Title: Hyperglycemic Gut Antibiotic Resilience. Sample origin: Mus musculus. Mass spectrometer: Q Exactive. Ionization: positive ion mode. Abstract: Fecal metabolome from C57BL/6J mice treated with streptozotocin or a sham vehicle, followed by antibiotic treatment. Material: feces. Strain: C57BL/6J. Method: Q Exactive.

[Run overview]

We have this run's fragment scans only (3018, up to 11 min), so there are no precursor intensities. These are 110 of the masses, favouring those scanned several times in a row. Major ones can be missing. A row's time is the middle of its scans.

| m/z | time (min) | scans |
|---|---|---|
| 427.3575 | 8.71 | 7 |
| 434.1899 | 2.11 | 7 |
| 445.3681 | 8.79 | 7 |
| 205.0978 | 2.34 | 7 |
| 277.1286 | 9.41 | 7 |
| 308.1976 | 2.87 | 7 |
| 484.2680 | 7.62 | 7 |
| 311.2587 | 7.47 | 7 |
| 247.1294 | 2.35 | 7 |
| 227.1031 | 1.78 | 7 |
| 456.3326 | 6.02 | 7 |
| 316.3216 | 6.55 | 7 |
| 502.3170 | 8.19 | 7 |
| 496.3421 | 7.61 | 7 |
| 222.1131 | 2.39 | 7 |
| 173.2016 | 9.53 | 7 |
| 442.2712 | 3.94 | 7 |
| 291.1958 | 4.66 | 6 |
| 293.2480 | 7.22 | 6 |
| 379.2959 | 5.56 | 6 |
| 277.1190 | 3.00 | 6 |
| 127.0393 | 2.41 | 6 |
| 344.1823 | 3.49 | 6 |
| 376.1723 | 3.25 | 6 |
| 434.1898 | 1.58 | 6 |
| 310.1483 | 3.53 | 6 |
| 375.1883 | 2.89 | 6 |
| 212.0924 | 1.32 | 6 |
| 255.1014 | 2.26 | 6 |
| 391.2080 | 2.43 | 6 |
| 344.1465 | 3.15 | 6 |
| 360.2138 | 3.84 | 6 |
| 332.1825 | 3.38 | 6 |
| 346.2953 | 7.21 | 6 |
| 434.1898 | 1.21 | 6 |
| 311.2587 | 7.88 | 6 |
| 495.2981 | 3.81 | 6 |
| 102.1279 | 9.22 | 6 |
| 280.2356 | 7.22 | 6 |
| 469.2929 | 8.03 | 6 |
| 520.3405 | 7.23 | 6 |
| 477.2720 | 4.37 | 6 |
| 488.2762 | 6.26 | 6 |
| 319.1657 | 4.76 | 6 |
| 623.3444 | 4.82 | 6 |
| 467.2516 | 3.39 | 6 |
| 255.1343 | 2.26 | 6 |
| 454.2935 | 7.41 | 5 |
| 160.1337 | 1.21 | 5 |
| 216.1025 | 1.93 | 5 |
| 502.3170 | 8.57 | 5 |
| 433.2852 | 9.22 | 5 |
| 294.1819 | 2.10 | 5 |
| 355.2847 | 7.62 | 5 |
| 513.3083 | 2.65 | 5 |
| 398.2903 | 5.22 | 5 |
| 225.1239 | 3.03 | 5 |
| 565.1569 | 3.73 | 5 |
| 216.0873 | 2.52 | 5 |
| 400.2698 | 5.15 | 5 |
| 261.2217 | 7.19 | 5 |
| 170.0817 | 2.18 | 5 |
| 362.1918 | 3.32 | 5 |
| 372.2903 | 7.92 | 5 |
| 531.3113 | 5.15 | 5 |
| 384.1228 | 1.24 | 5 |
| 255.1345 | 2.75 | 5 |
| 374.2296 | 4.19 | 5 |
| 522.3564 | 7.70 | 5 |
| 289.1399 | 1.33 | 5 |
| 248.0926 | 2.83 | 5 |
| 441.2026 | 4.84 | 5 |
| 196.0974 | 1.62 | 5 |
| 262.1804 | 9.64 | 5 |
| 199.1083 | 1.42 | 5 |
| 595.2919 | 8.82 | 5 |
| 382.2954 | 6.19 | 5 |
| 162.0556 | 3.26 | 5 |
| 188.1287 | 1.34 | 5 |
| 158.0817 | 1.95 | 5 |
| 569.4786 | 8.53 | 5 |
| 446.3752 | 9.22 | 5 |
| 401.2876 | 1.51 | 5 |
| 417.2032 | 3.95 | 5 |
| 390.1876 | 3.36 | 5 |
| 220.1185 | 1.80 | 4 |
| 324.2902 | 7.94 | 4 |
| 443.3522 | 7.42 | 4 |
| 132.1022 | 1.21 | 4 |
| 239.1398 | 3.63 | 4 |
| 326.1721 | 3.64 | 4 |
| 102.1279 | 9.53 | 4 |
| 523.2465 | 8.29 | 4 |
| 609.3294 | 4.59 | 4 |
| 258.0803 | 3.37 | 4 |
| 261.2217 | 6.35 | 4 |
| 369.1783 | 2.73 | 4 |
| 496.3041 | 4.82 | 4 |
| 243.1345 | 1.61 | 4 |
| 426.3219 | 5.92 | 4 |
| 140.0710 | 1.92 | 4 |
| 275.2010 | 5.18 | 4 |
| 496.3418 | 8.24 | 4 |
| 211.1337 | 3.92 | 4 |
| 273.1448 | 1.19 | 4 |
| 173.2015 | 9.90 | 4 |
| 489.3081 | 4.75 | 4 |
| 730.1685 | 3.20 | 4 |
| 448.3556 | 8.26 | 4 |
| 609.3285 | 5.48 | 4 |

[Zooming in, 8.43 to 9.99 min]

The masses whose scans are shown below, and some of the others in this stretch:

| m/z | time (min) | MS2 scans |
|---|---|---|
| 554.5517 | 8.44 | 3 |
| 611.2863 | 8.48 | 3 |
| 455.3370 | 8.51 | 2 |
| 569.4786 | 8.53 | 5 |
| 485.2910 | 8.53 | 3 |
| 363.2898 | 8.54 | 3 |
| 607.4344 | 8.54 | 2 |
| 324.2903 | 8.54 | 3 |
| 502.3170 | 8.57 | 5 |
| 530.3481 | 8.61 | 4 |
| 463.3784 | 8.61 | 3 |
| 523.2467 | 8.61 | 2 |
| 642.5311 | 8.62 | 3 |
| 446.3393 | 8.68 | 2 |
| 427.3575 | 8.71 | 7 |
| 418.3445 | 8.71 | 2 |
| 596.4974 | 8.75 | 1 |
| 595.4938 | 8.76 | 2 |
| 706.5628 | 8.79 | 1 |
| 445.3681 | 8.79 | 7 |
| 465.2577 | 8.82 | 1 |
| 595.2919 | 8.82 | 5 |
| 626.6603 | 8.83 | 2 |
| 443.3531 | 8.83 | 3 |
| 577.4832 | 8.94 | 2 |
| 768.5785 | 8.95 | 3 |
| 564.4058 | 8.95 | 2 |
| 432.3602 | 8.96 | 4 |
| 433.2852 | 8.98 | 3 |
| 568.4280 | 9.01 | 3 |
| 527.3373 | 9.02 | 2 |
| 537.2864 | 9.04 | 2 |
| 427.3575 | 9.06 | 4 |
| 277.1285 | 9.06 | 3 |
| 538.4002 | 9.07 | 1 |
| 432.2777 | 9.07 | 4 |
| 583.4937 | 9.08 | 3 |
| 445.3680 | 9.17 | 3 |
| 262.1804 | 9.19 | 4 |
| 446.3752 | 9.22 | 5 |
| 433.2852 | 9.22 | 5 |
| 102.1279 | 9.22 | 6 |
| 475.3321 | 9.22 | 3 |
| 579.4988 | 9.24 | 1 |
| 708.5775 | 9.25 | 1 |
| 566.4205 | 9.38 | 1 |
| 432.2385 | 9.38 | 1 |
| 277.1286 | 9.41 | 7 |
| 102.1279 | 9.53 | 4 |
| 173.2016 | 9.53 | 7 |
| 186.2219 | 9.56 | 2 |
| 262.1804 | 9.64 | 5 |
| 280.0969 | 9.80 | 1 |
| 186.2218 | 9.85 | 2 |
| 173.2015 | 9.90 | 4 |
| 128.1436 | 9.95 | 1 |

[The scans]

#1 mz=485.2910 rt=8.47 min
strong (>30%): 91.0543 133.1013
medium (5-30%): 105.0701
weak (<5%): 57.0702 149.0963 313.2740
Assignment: Marker ions: 91.0543 benzyl/tropylium. [M+H]+ of C29H40O6; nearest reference C1(CCC)OC(c2ccc(CCC)cc2)OC2C(C(O)CO)OC(c3ccc(CCC)cc3)OC12, or a close isomer.

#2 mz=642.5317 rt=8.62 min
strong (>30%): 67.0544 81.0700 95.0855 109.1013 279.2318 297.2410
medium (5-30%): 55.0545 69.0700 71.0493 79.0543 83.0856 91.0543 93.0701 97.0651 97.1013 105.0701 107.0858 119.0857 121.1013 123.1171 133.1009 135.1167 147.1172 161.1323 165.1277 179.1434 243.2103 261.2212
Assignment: Peaks explained: 279.2318 C18H31O2+, 95.0855 C7H11+, 81.0700 C6H9+. Ion formula probably C37H72NO7+.

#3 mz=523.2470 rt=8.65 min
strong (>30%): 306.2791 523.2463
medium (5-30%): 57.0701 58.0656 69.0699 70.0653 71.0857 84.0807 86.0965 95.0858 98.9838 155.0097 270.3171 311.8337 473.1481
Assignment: Elutes with scan 1, and the two masses fit one molecule, C29H40O6, as [M+H]+ there and [M+K]+ here. Going by this scan only: By mass alone: 95.0858 C7H11+, 70.0653 C4H8N+, 69.0699 C5H9+, 58.0656 C3H8N+, 57.0701 C4H9+. No formula scored well. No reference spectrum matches.

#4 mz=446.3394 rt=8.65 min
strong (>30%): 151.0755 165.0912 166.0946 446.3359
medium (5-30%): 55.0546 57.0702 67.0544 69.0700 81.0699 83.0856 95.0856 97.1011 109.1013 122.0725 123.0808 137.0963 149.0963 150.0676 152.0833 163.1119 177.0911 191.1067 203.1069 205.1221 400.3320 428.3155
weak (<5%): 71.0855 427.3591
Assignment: By mass alone: 149.0963 C10H13O+, 83.0856 C6H11+, 81.0699 C6H9+, 69.0700 C5H9+, 55.0546 C4H7+. No formula scored well. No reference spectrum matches.

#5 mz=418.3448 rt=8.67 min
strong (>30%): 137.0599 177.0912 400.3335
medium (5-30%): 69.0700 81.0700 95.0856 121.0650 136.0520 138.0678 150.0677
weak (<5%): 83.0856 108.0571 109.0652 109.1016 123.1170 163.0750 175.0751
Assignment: Precursor loses H2O to 400.3335. Ranked ion formulas (unconfirmed): C25H44N3O2+ 0.62; C24H49ClNO2+ 0.19. Top candidate: [M+H]+ of C25H43N3O2. Assuming C25H44N3O2+: fragments: 400.3335 C25H42N3O+, 177.0912 C11H13O2+, 137.0599 C8H9O2+, 81.0700 C6H9+. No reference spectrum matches.

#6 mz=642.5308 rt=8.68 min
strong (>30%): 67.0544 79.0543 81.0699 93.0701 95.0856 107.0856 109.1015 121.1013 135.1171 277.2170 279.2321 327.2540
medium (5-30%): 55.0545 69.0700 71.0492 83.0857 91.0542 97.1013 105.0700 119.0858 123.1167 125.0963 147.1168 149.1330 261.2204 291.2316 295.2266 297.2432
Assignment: Peaks explained: 135.1171 C10H15+, 121.1013 C9H13+, 109.1015 C8H13+, 95.0856 C7H11+, 81.0699 C6H9+, 67.0544 C5H7+. Ion formula probably C37H72NO7+.

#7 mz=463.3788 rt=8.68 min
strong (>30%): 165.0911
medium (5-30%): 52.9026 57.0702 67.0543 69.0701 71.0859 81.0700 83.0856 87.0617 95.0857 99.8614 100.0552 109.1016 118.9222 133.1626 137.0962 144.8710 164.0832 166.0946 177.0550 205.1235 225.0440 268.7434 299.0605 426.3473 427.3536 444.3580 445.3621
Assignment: Fragment formulas: 177.0550 C10H9O3+, 165.0911 C10H13O2+, 137.0962 C9H13O+, 95.0857 C7H11+, 81.0700 C6H9+, 69.0701 C5H9+. [M+H]+ of C29H50O4; a weak lead is Cc1c(C)c2c(c(C)c1O)CCC(C)(CCCC(C)CCCC(C)(O)CCCC(C)(C)O)O2 or something close to it. Class: Prenol lipids.
Structure candidates for C29H50O4 [M+H]+, most likely first: Cc1c(C)c2c(c(C)c1O)CCC(C)(CCCC(C)CCCC(C)(O)CCCC(C)(C)O)O2: 32% | Cc1c(C)c2c(c(C)c1O)CC(OO)C(C)(CCCC(C)CCCC(C)CCCC(C)C)O2: 6% | CC1=C(C)C(=O)C(CCC(C)(O)CCCC(C)CCCC(C)CCCC(C)CO)=C(C)C1=O: 3% | not listed: 59%

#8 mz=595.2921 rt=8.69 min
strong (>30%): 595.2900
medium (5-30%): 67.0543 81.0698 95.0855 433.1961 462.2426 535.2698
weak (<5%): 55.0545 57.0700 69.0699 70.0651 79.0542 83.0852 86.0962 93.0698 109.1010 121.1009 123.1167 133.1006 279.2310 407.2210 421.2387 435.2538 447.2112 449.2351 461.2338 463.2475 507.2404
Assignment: Precursor loses C2H4O2 to 535.2698, C6H10O4 to 449.2351. By mass alone: 109.1010 C8H13+, 95.0855 C7H11+, 93.0698 C7H9+, 81.0698 C6H9+, 67.0543 C5H7+. No formula scored well. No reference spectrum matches.

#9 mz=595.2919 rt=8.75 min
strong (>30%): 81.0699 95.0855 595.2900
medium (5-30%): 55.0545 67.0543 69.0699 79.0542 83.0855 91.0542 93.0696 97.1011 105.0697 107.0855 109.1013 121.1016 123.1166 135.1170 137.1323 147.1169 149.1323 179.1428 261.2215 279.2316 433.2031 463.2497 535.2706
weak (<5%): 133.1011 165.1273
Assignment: Precursor loses C2H4O2 to 535.2706, C5H8O4 to 463.2497. By mass alone: 109.1013 C8H13+, 95.0855 C7H11+, 83.0855 C6H11+, 81.0699 C6H9+, 67.0543 C5H7+. No formula scored well. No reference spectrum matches.

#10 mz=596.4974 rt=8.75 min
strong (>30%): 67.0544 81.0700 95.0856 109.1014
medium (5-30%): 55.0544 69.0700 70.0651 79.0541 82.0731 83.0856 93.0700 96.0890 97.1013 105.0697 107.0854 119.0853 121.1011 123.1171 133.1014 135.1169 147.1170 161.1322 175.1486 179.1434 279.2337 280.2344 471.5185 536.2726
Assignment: By mass alone: 109.1014 C8H13+, 97.1013 C7H13+, 95.0856 C7H11+, 81.0700 C6H9+, 67.0544 C5H7+. No formula scored well. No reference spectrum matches.

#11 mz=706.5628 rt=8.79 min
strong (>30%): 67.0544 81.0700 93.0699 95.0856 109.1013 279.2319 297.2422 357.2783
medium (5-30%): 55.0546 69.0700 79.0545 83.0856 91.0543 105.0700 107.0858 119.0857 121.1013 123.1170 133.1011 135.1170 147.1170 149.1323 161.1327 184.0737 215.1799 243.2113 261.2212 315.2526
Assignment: Ranked ion formulas (unconfirmed): C42H76NO7+ 0.87. Top candidate: [M+H]+ of C42H75NO7. Assuming C42H76NO7+: fragments: 357.2783 C24H37O2+, 279.2319 C18H31O2+, 81.0700 C6H9+. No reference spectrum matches.

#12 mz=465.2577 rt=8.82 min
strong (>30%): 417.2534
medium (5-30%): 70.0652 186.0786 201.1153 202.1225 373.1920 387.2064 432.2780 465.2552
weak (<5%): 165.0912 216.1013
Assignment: Precursor loses CH4S to 417.2534. By mass alone: 70.0652 C4H8N+. Ranked ion formulas (unconfirmed): C28H37N2O2S+ 0.62. Top candidate: [M+H]+ of C28H36N2O2S. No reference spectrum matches.

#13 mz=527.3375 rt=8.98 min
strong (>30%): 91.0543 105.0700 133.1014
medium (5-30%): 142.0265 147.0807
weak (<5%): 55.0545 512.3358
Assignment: Assigned ions: 147.0807 C10H11O+, 133.1014 C10H13+, 105.0700 C8H9+, 91.0543 C7H7+. Likely formula C32H46O6 ([M+H]+, ion C32H47O6+).

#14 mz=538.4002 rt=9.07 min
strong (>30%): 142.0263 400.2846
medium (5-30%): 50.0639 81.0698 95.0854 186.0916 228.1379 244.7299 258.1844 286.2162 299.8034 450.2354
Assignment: Ion formula probably C31H57NO4P+. A better scan would help confirm this.
Structure candidates, most likely first: CCC(CCC(C)C1CCC2C3CC=C4CC(OP(=O)(O)OCCN)CCC4(C)C3CCC12C)C(C)C as [M+H]+: 7% | C=COP(=O)(OCC)OC1CCC2(C)C(=CCC3C2CCC2(C)C(C(C)CCCC(C)C)CCC32)C1 as [M+NH4]+: 3% | not listed: 90%

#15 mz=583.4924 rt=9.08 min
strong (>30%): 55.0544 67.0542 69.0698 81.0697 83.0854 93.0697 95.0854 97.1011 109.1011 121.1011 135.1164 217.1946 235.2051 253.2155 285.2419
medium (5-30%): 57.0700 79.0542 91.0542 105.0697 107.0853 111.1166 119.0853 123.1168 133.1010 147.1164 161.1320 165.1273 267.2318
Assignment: Ion formula probably C35H67O6+. This ion alone may not settle the call.

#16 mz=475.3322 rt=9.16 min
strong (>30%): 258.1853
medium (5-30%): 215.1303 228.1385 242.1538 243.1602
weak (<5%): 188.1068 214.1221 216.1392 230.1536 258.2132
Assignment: Ranked ion formulas (unconfirmed): C31H43N2O2+ 0.54. Top candidate: [M+H]+ of C31H42N2O2. Assuming C31H43N2O2+: fragment formulas: 258.1853 C17H24NO+, 242.1538 C16H20NO+, 228.1385 C15H18NO+, 214.1221 C14H16NO+. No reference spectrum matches.

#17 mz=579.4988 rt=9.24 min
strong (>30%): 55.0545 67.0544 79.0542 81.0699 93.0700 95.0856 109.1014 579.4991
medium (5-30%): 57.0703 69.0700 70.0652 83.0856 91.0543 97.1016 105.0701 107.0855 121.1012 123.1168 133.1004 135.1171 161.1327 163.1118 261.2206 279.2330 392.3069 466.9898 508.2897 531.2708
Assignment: By mass alone: 109.1014 C8H13+, 95.0856 C7H11+, 81.0699 C6H9+, 79.0542 C6H7+, 67.0544 C5H7+. No formula scored well. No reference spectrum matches.

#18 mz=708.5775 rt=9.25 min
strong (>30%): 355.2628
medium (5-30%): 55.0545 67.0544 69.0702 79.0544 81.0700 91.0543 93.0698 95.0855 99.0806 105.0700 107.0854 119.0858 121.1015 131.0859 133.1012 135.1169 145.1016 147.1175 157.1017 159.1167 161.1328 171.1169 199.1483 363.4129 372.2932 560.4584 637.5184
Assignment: Ranked ion formulas (unconfirmed): C42H78NO7+ 0.87. Top candidate: [M+H]+ of C42H77NO7. Assuming C42H78NO7+: fragment formulas: 355.2628 C24H35O2+, 81.0700 C6H9+. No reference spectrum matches.

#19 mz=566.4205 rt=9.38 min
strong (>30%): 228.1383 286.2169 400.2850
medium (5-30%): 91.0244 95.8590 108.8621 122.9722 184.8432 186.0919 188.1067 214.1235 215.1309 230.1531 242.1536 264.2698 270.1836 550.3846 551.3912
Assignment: Ranked ion formulas (unconfirmed): C36H56NO4+ 0.47. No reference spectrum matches.

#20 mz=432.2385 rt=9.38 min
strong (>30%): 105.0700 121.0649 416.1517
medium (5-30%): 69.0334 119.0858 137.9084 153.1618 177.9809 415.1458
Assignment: Fragments: 121.0649 C8H9O+, 119.0858 C9H11+, 105.0700 C8H9+, 69.0334 C4H5O+. Ion formula probably C24H34NO6+.

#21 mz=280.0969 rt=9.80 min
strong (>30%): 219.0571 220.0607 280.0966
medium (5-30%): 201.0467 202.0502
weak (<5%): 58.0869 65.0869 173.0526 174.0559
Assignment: Reads as calcium adduct ion (CaC11H18N3O3+).

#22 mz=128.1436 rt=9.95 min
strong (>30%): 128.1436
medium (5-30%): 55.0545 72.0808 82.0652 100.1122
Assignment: Precursor loses C2H4 to 100.1122, C4H8 to 72.0808. Peaks explained: 100.1122 C6H14N+, 55.0545 C4H7+. Ion formula C8H18N+; adduct and structure open.

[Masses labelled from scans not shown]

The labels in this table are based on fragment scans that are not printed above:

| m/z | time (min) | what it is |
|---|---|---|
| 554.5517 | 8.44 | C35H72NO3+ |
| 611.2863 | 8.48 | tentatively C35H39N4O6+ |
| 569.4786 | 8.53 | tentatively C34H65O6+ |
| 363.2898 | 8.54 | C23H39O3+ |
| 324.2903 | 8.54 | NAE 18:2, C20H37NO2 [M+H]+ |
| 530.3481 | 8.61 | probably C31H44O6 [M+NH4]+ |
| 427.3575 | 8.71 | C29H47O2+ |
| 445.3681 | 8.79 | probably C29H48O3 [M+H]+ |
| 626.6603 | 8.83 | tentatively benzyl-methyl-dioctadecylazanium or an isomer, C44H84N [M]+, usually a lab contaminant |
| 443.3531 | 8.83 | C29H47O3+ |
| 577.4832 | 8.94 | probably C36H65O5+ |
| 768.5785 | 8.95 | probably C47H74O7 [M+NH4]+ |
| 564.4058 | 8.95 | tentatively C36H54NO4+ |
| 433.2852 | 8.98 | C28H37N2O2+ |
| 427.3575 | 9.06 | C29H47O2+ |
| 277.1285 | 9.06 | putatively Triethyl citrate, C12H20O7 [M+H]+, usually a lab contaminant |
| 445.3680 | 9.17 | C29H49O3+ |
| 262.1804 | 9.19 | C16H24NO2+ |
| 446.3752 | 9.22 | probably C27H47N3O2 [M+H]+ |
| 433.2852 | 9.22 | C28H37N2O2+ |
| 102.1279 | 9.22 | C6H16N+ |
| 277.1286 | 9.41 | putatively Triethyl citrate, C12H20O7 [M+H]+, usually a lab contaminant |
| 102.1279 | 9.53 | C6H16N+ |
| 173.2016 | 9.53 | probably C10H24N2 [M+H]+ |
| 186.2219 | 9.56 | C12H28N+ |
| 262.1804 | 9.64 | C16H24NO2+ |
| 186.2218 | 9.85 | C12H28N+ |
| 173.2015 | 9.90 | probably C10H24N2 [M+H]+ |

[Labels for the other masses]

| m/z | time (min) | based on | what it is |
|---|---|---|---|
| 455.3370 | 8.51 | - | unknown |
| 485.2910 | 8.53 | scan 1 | tentatively CCCc1ccc(C2OC(C(O)CO)C3OC(c4ccc(CCC)cc4)OC(CCC)C3O2)cc1 or an isomer, C29H40O6 [M+H]+ |
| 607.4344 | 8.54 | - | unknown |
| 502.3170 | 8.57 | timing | probably [M+NH4]+ of the molecule that gives 485.2910 (C29H40O6) |
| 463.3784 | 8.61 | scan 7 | tentatively Cc1c(C)c2c(c(C)c1O)CCC(C)(CCCC(C)CCCC(C)(O)CCCC(C)(C)O)O2 or an isomer, C29H50O4 [M+H]+ |
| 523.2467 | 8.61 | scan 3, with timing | probably [M+K]+ of the molecule that gives 485.2910 (C29H40O6) |
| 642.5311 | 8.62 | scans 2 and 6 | tentatively C37H72NO7+ |
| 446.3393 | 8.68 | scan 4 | unknown |
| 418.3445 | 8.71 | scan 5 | unknown |
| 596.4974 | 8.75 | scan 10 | unknown |
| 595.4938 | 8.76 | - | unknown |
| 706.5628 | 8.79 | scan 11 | unknown |
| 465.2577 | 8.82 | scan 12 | unknown |
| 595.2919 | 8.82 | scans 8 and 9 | unknown |
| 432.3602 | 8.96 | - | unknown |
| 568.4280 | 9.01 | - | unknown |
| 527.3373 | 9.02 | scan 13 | probably C32H46O6 [M+H]+ |
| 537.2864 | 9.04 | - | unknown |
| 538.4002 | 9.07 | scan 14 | tentatively C31H57NO4P+ |
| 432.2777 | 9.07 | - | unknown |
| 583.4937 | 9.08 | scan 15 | tentatively C35H67O6+ |
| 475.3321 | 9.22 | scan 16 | unknown |
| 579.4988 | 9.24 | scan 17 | unknown |
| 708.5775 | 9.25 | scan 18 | unknown |
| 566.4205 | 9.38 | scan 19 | unknown |
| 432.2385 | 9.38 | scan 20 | tentatively C24H34NO6+ |
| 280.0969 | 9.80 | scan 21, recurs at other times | probably a calcium adduct ion (perhaps background, or a peak's tail) |
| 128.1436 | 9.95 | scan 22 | C8H18N+ |

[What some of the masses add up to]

- At 8.53 min, 3 masses probably come from one molecule, tentatively CCCc1ccc(C2OC(C(O)CO)C3OC(c4ccc(CCC)cc4)OC(CCC)C3O2)cc1 or an isomer (C29H40O6): 485.2910 [M+H]+, 502.3170 [M+NH4]+ and 523.2467 [M+K]+.